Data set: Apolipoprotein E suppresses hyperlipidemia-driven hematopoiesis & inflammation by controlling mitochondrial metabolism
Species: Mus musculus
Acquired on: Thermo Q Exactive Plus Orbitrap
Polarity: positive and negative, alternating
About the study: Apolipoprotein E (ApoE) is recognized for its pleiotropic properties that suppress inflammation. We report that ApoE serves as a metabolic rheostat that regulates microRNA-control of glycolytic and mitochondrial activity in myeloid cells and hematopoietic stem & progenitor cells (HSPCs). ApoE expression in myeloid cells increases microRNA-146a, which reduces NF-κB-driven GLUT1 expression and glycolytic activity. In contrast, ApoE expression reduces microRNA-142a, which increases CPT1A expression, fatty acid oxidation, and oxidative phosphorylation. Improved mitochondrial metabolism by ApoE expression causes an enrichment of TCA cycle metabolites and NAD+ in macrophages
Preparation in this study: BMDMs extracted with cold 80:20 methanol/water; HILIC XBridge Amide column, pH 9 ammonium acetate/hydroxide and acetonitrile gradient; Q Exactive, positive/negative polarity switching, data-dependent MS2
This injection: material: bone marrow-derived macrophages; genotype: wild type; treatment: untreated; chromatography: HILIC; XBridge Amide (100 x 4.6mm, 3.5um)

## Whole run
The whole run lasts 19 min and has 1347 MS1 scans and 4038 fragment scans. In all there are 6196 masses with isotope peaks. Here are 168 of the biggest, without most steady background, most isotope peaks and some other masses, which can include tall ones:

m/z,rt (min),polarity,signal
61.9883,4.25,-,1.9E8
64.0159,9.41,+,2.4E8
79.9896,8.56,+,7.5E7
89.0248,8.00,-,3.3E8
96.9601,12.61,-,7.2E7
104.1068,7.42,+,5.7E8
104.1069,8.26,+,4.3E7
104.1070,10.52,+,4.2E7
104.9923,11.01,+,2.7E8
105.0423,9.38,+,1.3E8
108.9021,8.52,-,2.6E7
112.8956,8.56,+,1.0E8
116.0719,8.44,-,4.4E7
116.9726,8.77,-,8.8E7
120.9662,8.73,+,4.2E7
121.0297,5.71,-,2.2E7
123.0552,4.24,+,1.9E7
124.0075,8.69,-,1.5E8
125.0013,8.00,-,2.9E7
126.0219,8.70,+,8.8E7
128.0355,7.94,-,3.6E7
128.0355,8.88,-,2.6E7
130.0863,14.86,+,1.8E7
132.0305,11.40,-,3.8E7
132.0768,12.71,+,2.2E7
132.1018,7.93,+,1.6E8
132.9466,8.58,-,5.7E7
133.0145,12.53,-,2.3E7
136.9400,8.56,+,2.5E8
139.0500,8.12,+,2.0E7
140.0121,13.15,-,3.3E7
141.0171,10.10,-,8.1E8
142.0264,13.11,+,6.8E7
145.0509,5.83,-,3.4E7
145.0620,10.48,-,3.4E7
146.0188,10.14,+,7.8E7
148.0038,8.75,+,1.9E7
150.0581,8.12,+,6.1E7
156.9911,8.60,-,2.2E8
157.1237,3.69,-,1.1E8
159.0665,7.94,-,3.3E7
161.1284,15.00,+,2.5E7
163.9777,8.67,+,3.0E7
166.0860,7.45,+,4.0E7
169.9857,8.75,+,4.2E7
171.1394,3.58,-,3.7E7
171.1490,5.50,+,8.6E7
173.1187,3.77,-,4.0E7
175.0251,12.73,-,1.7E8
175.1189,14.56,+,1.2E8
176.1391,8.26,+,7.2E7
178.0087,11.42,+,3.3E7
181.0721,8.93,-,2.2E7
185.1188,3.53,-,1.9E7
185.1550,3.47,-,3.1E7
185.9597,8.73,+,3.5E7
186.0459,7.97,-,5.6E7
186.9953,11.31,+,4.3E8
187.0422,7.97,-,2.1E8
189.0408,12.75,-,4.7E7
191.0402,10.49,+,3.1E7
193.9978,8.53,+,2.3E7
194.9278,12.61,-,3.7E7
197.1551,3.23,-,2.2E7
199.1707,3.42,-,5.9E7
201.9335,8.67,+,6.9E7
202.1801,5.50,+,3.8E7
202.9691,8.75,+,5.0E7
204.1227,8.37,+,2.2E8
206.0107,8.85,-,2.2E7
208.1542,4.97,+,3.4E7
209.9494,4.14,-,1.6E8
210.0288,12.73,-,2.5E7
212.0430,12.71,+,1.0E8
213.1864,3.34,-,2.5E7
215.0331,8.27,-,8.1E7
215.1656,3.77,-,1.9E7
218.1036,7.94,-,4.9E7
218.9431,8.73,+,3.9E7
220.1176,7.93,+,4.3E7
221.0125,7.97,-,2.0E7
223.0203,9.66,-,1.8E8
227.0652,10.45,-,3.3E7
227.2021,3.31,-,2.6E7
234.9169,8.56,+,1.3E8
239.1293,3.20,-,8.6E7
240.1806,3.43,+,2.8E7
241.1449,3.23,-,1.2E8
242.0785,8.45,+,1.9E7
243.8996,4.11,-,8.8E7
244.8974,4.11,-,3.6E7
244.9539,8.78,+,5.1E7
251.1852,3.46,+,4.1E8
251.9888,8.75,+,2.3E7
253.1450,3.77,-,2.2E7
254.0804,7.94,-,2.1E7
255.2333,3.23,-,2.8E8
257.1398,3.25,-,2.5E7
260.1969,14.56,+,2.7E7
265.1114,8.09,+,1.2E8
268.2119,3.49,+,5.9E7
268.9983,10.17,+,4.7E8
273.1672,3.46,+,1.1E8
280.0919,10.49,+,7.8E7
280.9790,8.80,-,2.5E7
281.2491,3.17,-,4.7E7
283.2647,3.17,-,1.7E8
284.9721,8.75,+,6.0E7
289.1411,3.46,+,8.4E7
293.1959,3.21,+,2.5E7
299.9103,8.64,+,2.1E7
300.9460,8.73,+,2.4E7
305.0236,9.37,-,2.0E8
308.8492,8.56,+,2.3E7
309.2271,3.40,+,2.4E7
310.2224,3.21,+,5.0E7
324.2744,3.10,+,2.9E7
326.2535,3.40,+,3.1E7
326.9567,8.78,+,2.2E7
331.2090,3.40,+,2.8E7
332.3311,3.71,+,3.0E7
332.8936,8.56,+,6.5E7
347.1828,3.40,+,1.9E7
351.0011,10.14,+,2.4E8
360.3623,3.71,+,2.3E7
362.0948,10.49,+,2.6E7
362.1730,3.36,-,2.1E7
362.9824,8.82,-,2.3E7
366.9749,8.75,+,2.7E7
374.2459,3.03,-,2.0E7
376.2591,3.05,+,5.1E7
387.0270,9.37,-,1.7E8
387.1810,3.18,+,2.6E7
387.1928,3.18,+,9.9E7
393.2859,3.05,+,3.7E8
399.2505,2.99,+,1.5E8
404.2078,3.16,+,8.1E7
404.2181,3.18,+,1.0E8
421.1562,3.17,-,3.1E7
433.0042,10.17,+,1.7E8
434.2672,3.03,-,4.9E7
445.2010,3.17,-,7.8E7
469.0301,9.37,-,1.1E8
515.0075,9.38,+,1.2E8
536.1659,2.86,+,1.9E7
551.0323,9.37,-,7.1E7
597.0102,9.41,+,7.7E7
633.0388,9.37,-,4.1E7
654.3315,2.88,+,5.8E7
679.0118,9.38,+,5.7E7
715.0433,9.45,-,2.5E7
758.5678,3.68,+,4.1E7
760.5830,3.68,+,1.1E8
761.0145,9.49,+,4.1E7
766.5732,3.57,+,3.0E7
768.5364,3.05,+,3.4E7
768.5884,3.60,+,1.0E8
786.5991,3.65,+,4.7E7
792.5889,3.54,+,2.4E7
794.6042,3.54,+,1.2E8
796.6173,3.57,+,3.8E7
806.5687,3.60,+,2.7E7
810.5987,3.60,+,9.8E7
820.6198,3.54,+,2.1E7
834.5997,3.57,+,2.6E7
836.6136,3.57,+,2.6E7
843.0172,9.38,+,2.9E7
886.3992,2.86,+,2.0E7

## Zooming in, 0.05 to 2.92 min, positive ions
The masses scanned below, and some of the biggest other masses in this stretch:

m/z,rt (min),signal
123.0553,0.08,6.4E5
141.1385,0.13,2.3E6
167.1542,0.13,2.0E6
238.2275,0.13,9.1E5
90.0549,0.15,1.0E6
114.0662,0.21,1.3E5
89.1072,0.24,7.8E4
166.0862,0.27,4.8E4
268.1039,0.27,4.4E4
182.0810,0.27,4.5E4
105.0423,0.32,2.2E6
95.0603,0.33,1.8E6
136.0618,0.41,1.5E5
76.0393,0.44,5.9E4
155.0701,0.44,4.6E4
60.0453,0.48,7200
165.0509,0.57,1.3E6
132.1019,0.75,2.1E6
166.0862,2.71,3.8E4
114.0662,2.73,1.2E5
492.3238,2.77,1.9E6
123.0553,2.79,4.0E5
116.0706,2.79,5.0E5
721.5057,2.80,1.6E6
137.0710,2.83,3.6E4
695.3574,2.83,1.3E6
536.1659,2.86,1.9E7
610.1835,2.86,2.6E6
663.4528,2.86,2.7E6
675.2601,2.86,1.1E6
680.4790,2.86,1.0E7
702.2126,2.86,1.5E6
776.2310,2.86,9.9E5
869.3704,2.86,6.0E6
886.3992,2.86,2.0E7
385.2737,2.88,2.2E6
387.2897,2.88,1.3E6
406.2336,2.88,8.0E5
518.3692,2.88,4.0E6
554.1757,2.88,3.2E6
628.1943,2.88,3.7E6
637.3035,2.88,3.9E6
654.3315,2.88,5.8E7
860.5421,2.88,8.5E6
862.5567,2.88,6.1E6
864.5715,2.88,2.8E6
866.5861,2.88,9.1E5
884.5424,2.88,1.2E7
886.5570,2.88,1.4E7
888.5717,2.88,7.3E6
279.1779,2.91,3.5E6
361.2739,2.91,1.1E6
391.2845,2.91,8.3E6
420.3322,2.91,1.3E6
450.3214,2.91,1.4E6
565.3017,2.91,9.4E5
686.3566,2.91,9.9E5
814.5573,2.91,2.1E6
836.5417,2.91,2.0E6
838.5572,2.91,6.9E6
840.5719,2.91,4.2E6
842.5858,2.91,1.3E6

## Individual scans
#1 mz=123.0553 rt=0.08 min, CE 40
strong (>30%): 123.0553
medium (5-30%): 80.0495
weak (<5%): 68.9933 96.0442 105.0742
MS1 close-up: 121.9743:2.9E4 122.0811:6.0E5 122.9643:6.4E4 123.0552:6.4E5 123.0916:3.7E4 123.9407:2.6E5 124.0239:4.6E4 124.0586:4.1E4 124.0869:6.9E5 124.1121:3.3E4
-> [M+H]+ of C6H6N2O; a weak lead is Nicotinamide, NC(=O)c1cccnc1 or something close to it. Estimated probability 0.53.
Chance of each structure for C6H6N2O [M+H]+:
  Nicotinamide, NC(=O)c1cccnc1: 0.45
  Isonicotinamide, NC(=O)c1ccncc1: 0.03
  something else: 0.52
Fragment ions:
  123.0553: precursor
  96.0442: C5H6NO+ loss of HCN
  80.0495: C5H6N+ loss of HNCO

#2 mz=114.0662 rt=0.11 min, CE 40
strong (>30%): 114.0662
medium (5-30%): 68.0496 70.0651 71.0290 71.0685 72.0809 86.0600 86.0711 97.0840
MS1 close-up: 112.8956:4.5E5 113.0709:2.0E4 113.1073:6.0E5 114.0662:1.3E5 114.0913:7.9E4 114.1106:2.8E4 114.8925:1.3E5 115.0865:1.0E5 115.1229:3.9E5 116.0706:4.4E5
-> Composition C4H8N3O+; not identified further. The spectrum may be mixed.

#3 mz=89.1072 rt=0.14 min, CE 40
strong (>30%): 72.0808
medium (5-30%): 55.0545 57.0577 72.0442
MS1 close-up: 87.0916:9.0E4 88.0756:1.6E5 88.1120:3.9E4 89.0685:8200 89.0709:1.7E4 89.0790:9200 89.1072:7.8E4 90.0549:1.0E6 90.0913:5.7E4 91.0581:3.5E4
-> Likely formula C4H12N2 ([M+H]+, ion C4H13N2+). Estimated probability 0.86.
Chance of each structure for C4H12N2 [M+H]+:
  Putrescine, NCCCCN: 0.36
  butane-1,3-diamine, CC(N)CCN: 0.05
  1,2-diamino-2-methylpropane, CC(C)(N)CN: 0.04
  butane-1,2-diamine, CCC(N)CN: 0.04
  something else: 0.51
Fragment ions:
  72.0808: C4H10N+ loss of NH3

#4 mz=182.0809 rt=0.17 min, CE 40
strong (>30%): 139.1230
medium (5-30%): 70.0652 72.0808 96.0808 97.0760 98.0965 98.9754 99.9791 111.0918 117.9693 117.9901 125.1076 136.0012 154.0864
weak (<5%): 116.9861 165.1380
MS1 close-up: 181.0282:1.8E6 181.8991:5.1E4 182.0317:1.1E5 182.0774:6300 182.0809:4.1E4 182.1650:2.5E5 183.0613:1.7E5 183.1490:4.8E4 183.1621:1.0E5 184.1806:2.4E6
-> Small ions: 96.0808 C6H10N+, 72.0808 C4H10N+, 70.0652 C4H8N+. No confident formula. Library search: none. The spectrum may be mixed.

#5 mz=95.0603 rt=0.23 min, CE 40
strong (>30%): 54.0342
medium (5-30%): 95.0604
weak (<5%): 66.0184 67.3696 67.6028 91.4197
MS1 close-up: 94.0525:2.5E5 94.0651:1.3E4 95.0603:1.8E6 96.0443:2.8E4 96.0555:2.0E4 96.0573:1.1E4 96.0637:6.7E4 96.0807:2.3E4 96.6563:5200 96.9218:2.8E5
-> Composition C5H7N2+; not identified further. This scan alone may not settle the call. Estimated probability 0.96.
Fragment ions:
  95.0604: precursor
  54.0342: C3H4N+ loss of C2H3N

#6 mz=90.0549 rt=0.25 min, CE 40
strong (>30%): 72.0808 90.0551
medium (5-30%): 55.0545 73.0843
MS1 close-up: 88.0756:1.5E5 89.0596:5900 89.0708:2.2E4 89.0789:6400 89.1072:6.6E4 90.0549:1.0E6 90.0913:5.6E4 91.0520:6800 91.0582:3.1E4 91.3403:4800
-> Composition C3H8NO2+; not identified further. Much of the strong signal is not assigned to this ion.

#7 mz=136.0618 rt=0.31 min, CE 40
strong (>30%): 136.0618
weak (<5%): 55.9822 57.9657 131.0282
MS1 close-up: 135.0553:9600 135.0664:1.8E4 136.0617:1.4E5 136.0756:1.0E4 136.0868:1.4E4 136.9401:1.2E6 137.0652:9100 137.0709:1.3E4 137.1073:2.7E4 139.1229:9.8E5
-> Best ion formula, uncertain: C5H6N5+.

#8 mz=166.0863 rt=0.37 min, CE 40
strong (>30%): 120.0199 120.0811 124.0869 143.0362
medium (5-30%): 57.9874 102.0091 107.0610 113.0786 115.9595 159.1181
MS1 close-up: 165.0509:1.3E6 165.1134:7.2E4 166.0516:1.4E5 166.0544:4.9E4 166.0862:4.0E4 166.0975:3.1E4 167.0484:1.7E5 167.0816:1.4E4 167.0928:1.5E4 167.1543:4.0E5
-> [M+H]+ of C9H11NO2; a weak lead is Phenylalanine, NC(Cc1ccccc1)C(=O)O or something close to it. The spectrum may be mixed.

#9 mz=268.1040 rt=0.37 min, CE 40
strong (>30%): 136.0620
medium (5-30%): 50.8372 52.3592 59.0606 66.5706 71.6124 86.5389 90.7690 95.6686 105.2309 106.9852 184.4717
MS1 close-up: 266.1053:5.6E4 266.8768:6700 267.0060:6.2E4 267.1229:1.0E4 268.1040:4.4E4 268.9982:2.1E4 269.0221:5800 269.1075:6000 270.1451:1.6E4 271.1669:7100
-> Composition C10H14N5O4+; not identified further. Estimated probability 0.92.
Chance of each structure for C10H13N5O4 [M+H]+:
  Adenosine, Nc1ncnc2c1ncn2C1OC(CO)C(O)C1O: 0.27
  2-(hydroxymethyl)-5-(2-imino-1H-purin-9-yl)oxolane-3,4-diol, N=c1nc2c(c[nH]1)ncn2C1OC(CO)C(O)C1O: 0.05
  something else: 0.68
Fragment ions:
  136.0620: C5H6N5+
  59.0606: C2H7N2+

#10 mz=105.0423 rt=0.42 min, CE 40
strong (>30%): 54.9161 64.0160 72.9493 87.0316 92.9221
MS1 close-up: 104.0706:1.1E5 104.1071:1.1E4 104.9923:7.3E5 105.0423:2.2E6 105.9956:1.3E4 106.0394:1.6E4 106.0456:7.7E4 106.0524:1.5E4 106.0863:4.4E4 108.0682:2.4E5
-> Best ion formula, uncertain: C4H6N2Na+.

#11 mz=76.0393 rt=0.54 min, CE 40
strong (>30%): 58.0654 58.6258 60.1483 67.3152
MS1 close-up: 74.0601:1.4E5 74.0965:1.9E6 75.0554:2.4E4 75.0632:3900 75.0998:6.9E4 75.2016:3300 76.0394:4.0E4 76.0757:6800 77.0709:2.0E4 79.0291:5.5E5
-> Best ion formula, uncertain: C2H6NO2+. This scan alone may not settle the call. Much of the strong signal is not assigned to this ion.

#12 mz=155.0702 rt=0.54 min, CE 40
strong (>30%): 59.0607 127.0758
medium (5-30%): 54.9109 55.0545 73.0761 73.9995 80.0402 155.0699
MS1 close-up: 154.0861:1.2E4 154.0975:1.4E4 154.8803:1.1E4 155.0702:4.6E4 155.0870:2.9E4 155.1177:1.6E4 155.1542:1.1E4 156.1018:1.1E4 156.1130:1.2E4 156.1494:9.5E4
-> Best ion formula, uncertain: C8H11O3+. The spectrum may be mixed.

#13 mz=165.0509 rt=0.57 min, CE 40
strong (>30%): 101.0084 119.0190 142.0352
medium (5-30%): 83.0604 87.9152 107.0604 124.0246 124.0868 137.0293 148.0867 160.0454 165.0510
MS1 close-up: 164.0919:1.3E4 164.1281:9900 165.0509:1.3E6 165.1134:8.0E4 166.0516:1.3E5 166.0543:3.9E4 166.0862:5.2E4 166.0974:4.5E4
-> Reads as magnesium adduct ion (MgC6H9N2O2+). Estimated probability 0.51.

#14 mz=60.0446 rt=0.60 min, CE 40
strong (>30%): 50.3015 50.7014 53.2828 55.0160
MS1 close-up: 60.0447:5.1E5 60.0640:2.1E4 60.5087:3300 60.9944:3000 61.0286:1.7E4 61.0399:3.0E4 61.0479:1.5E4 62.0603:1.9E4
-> Composition C2H6NO+; not identified further. Possibly formed in the source. Much of the strong signal is not assigned to this ion.

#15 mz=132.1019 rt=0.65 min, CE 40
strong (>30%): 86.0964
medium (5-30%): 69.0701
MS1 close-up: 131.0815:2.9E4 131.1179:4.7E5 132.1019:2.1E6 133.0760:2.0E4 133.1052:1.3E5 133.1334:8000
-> [M+H]+ of C6H13NO2; a weak lead is Isoleucine, CCC(C)C(N)C(=O)O or something close to it. Estimated probability 0.53.
Chance of each structure for C6H13NO2 [M+H]+:
  Isoleucine, CCC(C)C(N)C(=O)O: 0.32
  Leucine, CC(C)CC(N)C(=O)O: 0.09
  Norleucine, CCCCC(N)C(=O)O: 0.03
  something else: 0.56
Fragment ions:
  86.0964: C5H12N+ loss of CH2O2
  69.0701: C5H9+ loss of CH5NO2

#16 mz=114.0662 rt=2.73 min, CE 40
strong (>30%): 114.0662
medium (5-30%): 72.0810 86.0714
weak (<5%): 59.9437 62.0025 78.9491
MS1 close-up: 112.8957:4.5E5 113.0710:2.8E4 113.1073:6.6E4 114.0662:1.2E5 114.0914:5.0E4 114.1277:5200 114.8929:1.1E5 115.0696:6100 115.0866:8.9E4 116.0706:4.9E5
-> Likely formula C4H7N3O ([M+H]+, ion C4H8N3O+). Estimated probability 0.71.
Chance of each structure for C4H7N3O [M+H]+:
  Creatinine, CN1CC(=O)NC1=N: 0.34
  something else: 0.66
Fragment ions:
  114.0662: precursor
  86.0714: C3H8N3+ loss of CO
  62.0025: C4N+

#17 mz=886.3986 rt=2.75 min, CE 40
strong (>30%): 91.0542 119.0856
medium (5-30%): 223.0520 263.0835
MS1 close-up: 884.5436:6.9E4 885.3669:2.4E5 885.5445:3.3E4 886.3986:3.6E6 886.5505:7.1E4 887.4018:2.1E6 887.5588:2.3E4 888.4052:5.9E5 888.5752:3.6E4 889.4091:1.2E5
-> Small ions: 119.0856 C9H11+, 91.0542 C7H7+. Commonly read as 91.0542 (benzyl or tropylium), though other structures fit. No confident formula. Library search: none.

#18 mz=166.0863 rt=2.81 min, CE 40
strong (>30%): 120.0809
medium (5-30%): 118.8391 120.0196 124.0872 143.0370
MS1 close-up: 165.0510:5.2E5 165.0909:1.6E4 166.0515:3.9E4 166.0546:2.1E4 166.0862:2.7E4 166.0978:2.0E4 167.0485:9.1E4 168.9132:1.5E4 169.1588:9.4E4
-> [M+H]+ of C9H11NO2; probably Phenylalanine, NC(Cc1ccccc1)C(=O)O or a near isomer. Estimated probability 0.72. The spectrum may be mixed.
Chance of each structure for C9H11NO2 [M+H]+:
  Phenylalanine, NC(Cc1ccccc1)C(=O)O: 0.46
  something else: 0.54
Fragment ions:
  120.0809: C8H10N+ loss of CH2O2

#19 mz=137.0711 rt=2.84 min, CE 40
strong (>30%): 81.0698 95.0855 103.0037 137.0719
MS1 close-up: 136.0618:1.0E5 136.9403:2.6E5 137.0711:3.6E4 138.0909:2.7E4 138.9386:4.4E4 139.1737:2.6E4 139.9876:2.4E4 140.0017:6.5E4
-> Best ion formula, uncertain: C7H9N2O+. The spectrum may be mixed.

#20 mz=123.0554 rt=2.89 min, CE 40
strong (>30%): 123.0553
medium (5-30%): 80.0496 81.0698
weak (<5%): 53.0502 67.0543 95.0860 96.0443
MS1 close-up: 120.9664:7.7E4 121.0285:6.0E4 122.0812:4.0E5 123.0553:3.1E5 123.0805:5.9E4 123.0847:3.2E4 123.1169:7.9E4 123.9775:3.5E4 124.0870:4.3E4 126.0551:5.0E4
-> Composition C6H7N2O+; not identified further. Estimated probability 0.99. Likely class: Pyridines and derivatives.
Fragment ions:
  123.0553: precursor
  96.0443: C5H6NO+ loss of HCN
  80.0496: C5H6N+ loss of HNCO
  67.0543: C5H7+ loss of CN2O

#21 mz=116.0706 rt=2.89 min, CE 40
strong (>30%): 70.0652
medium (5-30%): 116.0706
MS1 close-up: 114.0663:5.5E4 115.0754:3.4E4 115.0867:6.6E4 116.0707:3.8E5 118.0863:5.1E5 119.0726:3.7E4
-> [M+H]+ of C5H9NO2: Proline, O=C(O)C1CCCN1. This scan alone may not settle the call. Estimated probability 0.90.
Chance of each structure for C5H9NO2 [M+H]+:
  Proline, O=C(O)C1CCCN1: 0.90
  something else: 0.10
Fragment ions:
  116.0706: precursor
  70.0652: C4H8N+ pyrrolinium (proline/pyrrolidine immonium)

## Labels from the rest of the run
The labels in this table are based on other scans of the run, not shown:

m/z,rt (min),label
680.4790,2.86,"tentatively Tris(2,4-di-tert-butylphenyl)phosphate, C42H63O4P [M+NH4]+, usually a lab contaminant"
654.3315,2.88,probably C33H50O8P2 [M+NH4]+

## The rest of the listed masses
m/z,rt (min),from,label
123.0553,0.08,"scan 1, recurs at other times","tentatively Nicotinamide or an isomer, C6H6N2O [M+H]+ (perhaps background, or a peak's tail)"
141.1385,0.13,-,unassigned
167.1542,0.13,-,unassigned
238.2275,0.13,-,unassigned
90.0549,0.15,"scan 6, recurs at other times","probably C3H8NO2+ (the spectrum may be mixed) (perhaps background, or a peak's tail)"
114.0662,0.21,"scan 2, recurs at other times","probably C4H8N3O+ (the spectrum may be mixed) (perhaps background, or a peak's tail)"
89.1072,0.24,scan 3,probably C4H12N2 [M+H]+
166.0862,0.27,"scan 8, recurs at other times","tentatively Phenylalanine or an isomer, C9H11NO2 [M+H]+ (the spectrum may be mixed) (perhaps background, or a peak's tail)"
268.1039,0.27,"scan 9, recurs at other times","C10H14N5O4+ (perhaps background, or a peak's tail)"
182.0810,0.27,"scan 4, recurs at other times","unassigned (perhaps background, or a peak's tail)"
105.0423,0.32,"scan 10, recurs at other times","tentatively C4H6N2Na+ (perhaps background, or a peak's tail)"
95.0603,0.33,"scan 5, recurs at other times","probably C5H7N2+ (perhaps background, or a peak's tail)"
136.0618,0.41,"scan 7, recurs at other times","tentatively C5H6N5+ (perhaps background, or a peak's tail)"
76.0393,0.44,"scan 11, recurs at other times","tentatively C2H6NO2+ (the spectrum may be mixed) (perhaps background, or a peak's tail)"
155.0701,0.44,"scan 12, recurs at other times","tentatively C8H11O3+ (the spectrum may be mixed) (perhaps background, or a peak's tail)"
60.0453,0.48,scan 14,probably C2H6NO+ (the spectrum may be mixed)
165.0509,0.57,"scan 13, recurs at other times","probably a magnesium adduct ion (perhaps background, or a peak's tail)"
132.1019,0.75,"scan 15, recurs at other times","tentatively Isoleucine or an isomer, C6H13NO2 [M+H]+ (perhaps background, or a peak's tail)"
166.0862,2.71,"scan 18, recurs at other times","likely Phenylalanine or an isomer, C9H11NO2 [M+H]+ (the spectrum may be mixed) (perhaps background, or a peak's tail)"
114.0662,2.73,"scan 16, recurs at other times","probably C4H7N3O [M+H]+ (perhaps background, or a peak's tail)"
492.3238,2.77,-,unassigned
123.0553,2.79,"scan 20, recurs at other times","C6H7N2O+ (perhaps background, or a peak's tail)"
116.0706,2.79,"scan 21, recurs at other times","likely Proline, C5H9NO2 [M+H]+ (perhaps background, or a peak's tail)"
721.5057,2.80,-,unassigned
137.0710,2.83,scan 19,tentatively C7H9N2O+ (the spectrum may be mixed)
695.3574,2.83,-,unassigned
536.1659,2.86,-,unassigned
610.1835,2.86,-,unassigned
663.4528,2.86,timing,"probably [M+H]+ of the molecule that gives 680.4790 (tentatively Tris(2,4-di-tert-butylphenyl)phosphate), usually a lab contaminant"
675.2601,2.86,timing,probably [M+K]+ of the molecule that gives 654.3315 (C33H50O8P2)
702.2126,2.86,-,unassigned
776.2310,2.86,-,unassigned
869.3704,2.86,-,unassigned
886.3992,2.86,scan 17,unassigned
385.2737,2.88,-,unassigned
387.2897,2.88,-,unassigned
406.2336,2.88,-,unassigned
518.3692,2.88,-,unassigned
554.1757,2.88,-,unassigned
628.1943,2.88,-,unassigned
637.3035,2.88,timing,probably [M+H]+ of the molecule that gives 654.3315 (C33H50O8P2)
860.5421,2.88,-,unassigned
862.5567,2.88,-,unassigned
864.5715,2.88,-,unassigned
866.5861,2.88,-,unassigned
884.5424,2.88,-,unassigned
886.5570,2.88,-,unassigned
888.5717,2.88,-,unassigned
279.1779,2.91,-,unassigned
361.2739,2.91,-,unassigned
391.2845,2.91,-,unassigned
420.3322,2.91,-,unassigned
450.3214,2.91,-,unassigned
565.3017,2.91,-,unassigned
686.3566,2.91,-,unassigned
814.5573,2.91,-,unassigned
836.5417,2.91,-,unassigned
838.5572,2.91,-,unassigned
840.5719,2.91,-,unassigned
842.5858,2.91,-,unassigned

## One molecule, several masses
- At 2.86 min, 2 masses probably come from one molecule, tentatively Tris(2,4-di-tert-butylphenyl)phosphate (C42H63O4P), usually a lab contaminant: 680.4790 [M+NH4]+ and 663.4528 [M+H]+.
- At 2.88 min, 3 masses probably come from one molecule, C33H50O8P2: 654.3315 [M+NH4]+, 637.3035 [M+H]+ and 675.2601 [M+K]+.